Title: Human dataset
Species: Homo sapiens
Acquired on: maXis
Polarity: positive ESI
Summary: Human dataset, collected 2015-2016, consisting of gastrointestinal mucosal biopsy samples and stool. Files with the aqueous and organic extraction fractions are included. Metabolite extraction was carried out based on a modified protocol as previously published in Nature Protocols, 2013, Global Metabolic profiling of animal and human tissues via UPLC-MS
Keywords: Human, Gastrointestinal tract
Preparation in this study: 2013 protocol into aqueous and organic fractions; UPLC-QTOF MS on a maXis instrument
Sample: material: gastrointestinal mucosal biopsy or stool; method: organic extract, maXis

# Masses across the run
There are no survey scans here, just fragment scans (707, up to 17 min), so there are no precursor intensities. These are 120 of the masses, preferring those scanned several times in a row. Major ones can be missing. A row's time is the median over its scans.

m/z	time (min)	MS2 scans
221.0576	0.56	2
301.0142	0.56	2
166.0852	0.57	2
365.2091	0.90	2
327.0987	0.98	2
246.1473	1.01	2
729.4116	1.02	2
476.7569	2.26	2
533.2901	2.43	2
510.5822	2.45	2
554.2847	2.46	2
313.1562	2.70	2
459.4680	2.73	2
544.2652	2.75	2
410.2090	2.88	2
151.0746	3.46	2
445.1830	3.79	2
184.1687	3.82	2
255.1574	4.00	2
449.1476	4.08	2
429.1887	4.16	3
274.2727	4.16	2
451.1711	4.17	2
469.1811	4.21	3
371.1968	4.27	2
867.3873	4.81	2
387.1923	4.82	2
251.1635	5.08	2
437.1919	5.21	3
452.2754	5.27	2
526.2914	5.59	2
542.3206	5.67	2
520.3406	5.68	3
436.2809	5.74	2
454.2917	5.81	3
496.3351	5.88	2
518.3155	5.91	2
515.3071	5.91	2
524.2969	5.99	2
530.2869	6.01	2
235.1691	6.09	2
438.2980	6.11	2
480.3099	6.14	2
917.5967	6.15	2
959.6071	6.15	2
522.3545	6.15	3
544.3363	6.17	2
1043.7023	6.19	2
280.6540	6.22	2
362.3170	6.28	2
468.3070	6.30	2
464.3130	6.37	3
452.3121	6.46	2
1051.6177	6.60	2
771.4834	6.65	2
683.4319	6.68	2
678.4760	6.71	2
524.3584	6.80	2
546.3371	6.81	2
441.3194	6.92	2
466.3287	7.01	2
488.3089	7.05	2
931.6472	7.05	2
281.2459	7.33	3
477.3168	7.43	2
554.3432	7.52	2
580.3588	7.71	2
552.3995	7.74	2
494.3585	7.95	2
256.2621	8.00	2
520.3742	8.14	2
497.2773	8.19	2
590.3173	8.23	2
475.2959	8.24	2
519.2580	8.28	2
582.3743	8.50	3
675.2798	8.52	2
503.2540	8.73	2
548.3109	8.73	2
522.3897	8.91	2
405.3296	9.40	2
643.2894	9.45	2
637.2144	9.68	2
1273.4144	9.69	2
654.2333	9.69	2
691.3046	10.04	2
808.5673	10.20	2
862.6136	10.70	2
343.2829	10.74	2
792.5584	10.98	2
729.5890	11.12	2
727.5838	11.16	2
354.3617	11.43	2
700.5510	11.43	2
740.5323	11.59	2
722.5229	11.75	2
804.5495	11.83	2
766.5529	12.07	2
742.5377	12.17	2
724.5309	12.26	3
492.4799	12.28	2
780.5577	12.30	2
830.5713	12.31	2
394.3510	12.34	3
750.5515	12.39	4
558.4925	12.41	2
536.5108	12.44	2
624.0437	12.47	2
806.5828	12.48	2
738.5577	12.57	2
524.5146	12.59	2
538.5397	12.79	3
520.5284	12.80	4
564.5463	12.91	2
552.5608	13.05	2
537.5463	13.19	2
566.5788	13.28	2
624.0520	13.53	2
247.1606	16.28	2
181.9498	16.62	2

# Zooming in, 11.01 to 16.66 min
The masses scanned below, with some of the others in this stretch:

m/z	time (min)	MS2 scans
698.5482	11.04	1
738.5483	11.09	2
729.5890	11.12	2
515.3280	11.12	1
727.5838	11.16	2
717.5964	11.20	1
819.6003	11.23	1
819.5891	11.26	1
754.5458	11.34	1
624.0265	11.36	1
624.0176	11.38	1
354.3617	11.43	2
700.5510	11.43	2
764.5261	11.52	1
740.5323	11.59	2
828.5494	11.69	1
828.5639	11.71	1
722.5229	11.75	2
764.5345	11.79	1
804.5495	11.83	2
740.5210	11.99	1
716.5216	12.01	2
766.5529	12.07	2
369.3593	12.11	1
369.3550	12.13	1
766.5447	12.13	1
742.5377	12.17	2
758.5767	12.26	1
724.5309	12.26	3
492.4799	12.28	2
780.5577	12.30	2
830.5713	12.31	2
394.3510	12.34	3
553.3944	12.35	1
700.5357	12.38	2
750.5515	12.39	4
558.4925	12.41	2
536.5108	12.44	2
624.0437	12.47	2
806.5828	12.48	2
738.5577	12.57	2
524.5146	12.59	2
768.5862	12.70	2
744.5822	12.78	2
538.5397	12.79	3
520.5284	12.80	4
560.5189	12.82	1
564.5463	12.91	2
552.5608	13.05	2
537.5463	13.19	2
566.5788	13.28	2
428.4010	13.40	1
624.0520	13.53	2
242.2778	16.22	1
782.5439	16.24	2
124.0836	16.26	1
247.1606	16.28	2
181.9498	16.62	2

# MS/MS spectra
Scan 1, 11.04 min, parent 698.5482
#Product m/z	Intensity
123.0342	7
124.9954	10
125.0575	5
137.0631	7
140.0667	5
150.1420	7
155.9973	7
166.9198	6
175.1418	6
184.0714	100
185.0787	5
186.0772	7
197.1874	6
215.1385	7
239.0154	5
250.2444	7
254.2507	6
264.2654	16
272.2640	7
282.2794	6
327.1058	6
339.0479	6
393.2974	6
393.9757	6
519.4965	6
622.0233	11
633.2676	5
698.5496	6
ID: A weak lead: PC O-32:2, C40H78NO7P, [M+H-H2O]+. Confidence 0.59.
Peak formulas, by exact mass: 698.5496 precursor | 282.2794 C18H36NO+ | 264.2654 C18H34N+ | 197.1874 C13H25O+ | 125.0575 C7H9O2+

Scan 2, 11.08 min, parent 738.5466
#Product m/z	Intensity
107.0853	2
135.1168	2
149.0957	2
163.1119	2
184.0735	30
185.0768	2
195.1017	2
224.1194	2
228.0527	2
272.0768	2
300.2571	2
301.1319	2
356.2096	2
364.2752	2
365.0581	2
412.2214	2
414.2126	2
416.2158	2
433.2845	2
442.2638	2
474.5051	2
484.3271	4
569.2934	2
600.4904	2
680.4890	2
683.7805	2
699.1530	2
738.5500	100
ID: Fragments with one fitting formula: 135.1168 C10H15+, 107.0853 C8H11+.

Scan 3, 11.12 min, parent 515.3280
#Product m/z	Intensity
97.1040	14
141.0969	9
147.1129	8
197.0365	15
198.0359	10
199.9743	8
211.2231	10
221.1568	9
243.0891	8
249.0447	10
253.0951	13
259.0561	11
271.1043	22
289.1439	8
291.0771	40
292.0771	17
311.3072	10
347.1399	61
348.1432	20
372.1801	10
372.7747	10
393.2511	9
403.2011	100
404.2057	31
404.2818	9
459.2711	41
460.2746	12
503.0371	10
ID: Best ion formula, uncertain: C31H48O4P+. This scan alone may not settle the call. Confidence 0.78.
Peak formulas, by exact mass: 403.2011 C23H32O4P+ | 393.2511 C23H38O3P+ | 347.1399 C19H24O4P+ | 291.0771 C15H16O4P+ | 253.0951 C13H18O3P+

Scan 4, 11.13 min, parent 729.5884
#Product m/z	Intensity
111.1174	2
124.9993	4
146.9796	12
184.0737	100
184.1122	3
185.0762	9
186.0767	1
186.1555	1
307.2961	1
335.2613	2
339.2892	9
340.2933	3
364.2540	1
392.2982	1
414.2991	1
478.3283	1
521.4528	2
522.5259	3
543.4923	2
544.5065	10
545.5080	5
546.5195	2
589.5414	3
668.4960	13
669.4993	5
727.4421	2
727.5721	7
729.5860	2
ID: A weak lead: SM 36:2;O2, C41H81N2O6P, [M+H]+. Confidence 0.58.
Peak formulas, by exact mass: 729.5860 precursor | 544.5065 C36H66NO2+

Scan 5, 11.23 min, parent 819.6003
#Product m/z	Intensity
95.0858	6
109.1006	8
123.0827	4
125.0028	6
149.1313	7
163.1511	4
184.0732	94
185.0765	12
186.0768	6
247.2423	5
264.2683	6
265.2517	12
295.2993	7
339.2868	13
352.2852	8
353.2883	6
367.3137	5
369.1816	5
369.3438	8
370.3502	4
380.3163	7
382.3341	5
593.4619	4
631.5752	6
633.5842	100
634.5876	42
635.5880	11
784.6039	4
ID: Fragments with one fitting formula: 109.1006 C8H13+, 95.0858 C7H11+.

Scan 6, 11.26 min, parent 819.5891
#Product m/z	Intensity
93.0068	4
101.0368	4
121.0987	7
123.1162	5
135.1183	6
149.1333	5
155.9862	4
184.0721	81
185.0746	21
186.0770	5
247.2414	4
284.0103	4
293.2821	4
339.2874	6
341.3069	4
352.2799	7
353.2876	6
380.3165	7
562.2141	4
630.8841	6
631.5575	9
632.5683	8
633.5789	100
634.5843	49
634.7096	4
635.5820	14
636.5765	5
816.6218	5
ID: A weak lead: PS 38:1, C44H84NO10P, [M+H]+. What was isolated is the M+1 isotope of that ion. Confidence 0.68.

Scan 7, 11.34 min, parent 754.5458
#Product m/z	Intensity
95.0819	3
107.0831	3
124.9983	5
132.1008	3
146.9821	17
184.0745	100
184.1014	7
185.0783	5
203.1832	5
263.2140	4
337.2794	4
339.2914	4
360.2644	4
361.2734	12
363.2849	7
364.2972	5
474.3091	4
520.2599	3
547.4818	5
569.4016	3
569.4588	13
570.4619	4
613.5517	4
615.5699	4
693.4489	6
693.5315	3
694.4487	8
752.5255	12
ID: A weak lead: SM 36:6;O3, C41H73N2O7P, [M+NH4]+. Confidence 0.56.
Peak formulas, by exact mass: 569.4588 C29H66N2O6P+

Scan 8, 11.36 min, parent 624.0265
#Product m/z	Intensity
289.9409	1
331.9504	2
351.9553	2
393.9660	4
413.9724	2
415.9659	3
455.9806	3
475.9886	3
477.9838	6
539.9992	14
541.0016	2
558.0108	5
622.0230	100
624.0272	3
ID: Reads as inorganic or metal-containing ion. This scan alone may not settle the call. Confidence 0.62.

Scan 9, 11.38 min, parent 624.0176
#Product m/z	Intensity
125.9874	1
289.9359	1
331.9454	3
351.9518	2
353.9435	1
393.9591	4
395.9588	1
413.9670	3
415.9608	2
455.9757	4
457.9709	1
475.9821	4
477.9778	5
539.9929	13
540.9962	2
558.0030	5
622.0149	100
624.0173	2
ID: Reads as inorganic or metal-containing ion. Confidence 0.80.

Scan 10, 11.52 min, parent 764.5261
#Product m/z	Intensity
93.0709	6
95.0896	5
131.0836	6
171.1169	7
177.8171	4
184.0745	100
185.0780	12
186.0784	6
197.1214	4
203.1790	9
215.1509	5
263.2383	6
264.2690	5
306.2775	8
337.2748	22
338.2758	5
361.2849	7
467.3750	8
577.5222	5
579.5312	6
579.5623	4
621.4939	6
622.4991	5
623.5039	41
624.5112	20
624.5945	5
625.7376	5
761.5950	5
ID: Best ion formula, uncertain: C43H75NO8P+. Confidence 0.76. Class: Glycerophospholipids.
Peak formulas, by exact mass: 623.5039 C41H67O4+ | 621.4939 C38H70O4P+ | 579.5312 C37H71O4+ | 306.2775 C20H36NO+ | 264.2690 C18H34N+ | 203.1790 C15H23+ | 171.1169 C13H15+ | 131.0836 C10H11+

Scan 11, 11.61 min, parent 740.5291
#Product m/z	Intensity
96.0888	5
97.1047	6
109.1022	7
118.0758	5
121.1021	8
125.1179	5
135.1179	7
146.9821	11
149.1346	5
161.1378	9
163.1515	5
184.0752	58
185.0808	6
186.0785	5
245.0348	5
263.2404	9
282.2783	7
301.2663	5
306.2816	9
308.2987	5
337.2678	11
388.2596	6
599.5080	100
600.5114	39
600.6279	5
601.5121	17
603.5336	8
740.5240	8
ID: Losses from the precursor: C2H8NO4P to 599.5080. Fragments with one fitting formula: 161.1378 C6H17N4O+.

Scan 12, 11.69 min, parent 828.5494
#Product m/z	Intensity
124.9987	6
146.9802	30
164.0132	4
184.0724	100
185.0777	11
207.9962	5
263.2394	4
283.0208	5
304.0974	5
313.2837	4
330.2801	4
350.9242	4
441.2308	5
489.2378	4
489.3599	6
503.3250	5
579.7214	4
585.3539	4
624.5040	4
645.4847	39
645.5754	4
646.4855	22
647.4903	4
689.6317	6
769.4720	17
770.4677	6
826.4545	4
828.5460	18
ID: Best ion formula, uncertain: C46H80NNaO8P+. Confidence 0.89. Class: Glycerophospholipids.
Peak formulas, by exact mass: 828.5460 precursor | 770.4677 C42H70NNaO8P+ loss of C4H10 | 769.4720 C43H71NaO8P+ loss of C3H9N | 646.4855 C37H70NNaO4P+ | 330.2801 C22H36NO+ | 207.9962 C3H8NNaO6P+ | 146.9802 C2H5NaO4P+

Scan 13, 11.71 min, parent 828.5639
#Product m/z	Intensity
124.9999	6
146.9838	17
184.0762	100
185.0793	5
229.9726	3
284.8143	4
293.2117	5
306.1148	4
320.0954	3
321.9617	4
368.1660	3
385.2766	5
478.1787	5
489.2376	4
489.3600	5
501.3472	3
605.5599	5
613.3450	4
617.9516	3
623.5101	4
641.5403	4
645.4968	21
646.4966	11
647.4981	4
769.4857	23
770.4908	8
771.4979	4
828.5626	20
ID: Best ion formula, uncertain: C43H84NNaO10P+. This ion alone may not settle the call. Confidence 0.55.
Peak formulas, by exact mass: 828.5626 precursor | 646.4966 C37H69NNaO6+ | 478.1787 C18H34NNaO10P+ | 146.9838 C4H4O4P+

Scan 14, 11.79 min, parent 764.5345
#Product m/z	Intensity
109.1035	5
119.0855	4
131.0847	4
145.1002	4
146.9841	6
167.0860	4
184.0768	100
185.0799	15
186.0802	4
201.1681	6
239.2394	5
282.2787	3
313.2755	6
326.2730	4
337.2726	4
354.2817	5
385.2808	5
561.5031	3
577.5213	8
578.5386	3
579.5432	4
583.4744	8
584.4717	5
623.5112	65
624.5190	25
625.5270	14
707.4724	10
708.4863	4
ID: Best ion formula, uncertain: C40H79NO10P+. This scan alone may not settle the call.

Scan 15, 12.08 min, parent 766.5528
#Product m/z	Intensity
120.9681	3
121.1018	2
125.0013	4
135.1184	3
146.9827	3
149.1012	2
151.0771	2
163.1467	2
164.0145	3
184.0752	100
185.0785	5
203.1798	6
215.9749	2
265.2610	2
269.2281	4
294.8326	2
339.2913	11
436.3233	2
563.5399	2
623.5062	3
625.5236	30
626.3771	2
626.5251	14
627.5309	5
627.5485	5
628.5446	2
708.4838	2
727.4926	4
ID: Best ion formula, uncertain: C40H81NO10P+. This scan alone may not settle the call. Confidence 0.70.
Peak formulas, by exact mass: 203.1798 C15H23+

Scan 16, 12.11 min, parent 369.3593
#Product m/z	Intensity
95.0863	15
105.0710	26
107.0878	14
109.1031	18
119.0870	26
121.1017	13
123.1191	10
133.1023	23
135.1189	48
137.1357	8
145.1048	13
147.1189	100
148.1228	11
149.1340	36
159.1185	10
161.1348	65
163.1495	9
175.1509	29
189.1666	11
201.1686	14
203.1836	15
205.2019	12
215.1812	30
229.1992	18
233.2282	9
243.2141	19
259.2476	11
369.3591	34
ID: Fragments with one fitting formula: 121.1017 C9H13+, 95.0863 C7H11+.

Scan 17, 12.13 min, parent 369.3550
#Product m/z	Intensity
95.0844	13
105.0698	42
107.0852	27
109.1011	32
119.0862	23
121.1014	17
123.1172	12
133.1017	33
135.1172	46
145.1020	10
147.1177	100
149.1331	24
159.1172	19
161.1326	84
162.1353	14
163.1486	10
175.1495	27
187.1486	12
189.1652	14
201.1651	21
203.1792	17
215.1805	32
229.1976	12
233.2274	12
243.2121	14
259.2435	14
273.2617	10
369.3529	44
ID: Composition C27H45+; not identified further. Confidence 1.00.
Peak formulas, by exact mass: 369.3529 precursor | 203.1792 C15H23+ | 187.1486 C14H19+ | 163.1486 C12H19+ | 161.1326 C12H17+ | 159.1172 C12H15+ | 149.1331 C11H17+ | 135.1172 C10H15+ | 133.1017 C10H13+ | 123.1172 C9H15+ | 121.1014 C9H13+ | 119.0862 C9H11+ | 109.1011 C8H13+ | 107.0852 C8H11+ | 105.0698 C8H9+ | 95.0844 C7H11+

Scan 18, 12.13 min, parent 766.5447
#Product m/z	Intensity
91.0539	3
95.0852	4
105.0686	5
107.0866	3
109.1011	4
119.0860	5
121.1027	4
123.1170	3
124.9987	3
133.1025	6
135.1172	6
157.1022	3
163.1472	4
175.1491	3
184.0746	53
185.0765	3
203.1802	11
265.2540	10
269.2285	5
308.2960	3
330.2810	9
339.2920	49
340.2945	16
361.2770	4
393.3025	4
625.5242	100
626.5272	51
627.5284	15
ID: Losses from the precursor: C2H8NO4P to 625.5242. Fragments with one fitting formula: 135.1172 C10H15+.

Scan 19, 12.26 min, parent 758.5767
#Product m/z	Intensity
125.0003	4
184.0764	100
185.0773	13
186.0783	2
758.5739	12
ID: A weak lead: PC 34:2, C42H80NO8P, [M+H]+. Confidence 0.54.

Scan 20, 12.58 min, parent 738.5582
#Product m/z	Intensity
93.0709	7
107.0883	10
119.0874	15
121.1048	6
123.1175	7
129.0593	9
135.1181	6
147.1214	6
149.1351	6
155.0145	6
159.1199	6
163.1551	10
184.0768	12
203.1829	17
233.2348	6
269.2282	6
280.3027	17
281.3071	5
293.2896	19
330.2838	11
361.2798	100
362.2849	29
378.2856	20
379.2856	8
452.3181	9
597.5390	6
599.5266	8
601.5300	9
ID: Fragments with one fitting formula: 163.1551 C6H19N4O+, 123.1175 C9H15+.

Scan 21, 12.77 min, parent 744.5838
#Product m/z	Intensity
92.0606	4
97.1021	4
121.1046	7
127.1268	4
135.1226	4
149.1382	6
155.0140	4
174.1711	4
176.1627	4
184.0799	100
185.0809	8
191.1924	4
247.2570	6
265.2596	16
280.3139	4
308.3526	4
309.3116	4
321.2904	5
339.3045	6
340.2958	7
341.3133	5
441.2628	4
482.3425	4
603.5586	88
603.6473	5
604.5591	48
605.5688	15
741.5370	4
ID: Best ion formula, uncertain: C42H83NO7P+. This scan alone may not settle the call. Confidence 0.59.
Peak formulas, by exact mass: 340.2958 C24H38N+ | 339.3045 C25H39+

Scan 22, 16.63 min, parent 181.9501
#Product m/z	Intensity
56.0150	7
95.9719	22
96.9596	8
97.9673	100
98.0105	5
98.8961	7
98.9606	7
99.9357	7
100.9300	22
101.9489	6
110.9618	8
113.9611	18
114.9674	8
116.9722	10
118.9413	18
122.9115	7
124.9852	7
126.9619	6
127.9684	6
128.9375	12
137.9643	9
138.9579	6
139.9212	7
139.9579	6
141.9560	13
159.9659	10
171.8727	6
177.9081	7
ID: Reads as inorganic or metal-containing ion. Confidence 0.80.

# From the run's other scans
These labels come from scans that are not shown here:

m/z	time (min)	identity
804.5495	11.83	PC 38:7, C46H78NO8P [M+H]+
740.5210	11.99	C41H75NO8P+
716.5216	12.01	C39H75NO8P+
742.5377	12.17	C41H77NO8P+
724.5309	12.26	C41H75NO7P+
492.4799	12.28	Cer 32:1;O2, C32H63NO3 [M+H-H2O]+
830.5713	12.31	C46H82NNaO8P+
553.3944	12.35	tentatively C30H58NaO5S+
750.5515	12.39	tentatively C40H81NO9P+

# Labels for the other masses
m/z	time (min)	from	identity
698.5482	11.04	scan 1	tentatively PC O-32:2, C40H78NO7P [M+H-H2O]+
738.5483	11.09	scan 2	no label
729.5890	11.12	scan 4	tentatively SM 36:2;O2, C41H81N2O6P [M+H]+
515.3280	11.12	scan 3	tentatively C31H48O4P+
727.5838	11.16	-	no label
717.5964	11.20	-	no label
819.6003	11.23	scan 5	no label
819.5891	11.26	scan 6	perhaps an isotope peak of C44H85NO10P+
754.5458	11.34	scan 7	tentatively SM 36:6;O3, C41H73N2O7P [M+NH4]+
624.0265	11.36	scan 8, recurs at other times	probably an inorganic or metal-containing ion (perhaps background, or a peak's tail)
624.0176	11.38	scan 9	probably an inorganic or metal-containing ion
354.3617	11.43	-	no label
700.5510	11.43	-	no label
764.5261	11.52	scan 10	tentatively C43H75NO8P+
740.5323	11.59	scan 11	no label
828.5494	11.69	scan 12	tentatively C46H80NNaO8P+
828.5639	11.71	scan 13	tentatively C43H84NNaO10P+
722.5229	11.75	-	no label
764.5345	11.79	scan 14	tentatively C40H79NO10P+
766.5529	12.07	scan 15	tentatively C40H81NO10P+
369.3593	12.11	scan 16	no label
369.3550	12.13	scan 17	C27H45+
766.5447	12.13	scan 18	no label
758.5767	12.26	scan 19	tentatively PC 34:2, C42H80NO8P [M+H]+
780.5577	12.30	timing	probably [M+Na]+ of the molecule that gives 758.5767 (tentatively PC 34:2)
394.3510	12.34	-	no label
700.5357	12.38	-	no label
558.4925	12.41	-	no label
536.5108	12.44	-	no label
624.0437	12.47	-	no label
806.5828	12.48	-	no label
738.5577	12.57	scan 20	no label
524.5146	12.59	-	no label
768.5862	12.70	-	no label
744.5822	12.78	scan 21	tentatively C42H83NO7P+
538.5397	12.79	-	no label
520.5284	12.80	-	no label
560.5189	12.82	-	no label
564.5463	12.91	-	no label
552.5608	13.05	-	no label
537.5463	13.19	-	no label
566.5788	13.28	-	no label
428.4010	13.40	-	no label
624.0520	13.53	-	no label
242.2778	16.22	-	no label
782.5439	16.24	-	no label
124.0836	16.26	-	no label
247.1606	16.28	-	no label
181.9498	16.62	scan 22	probably an inorganic or metal-containing ion

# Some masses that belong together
- At 12.26 min, 2 masses probably come from one molecule, tentatively PC 34:2 (C42H80NO8P): 758.5767 [M+H]+ and 780.5577 [M+Na]+.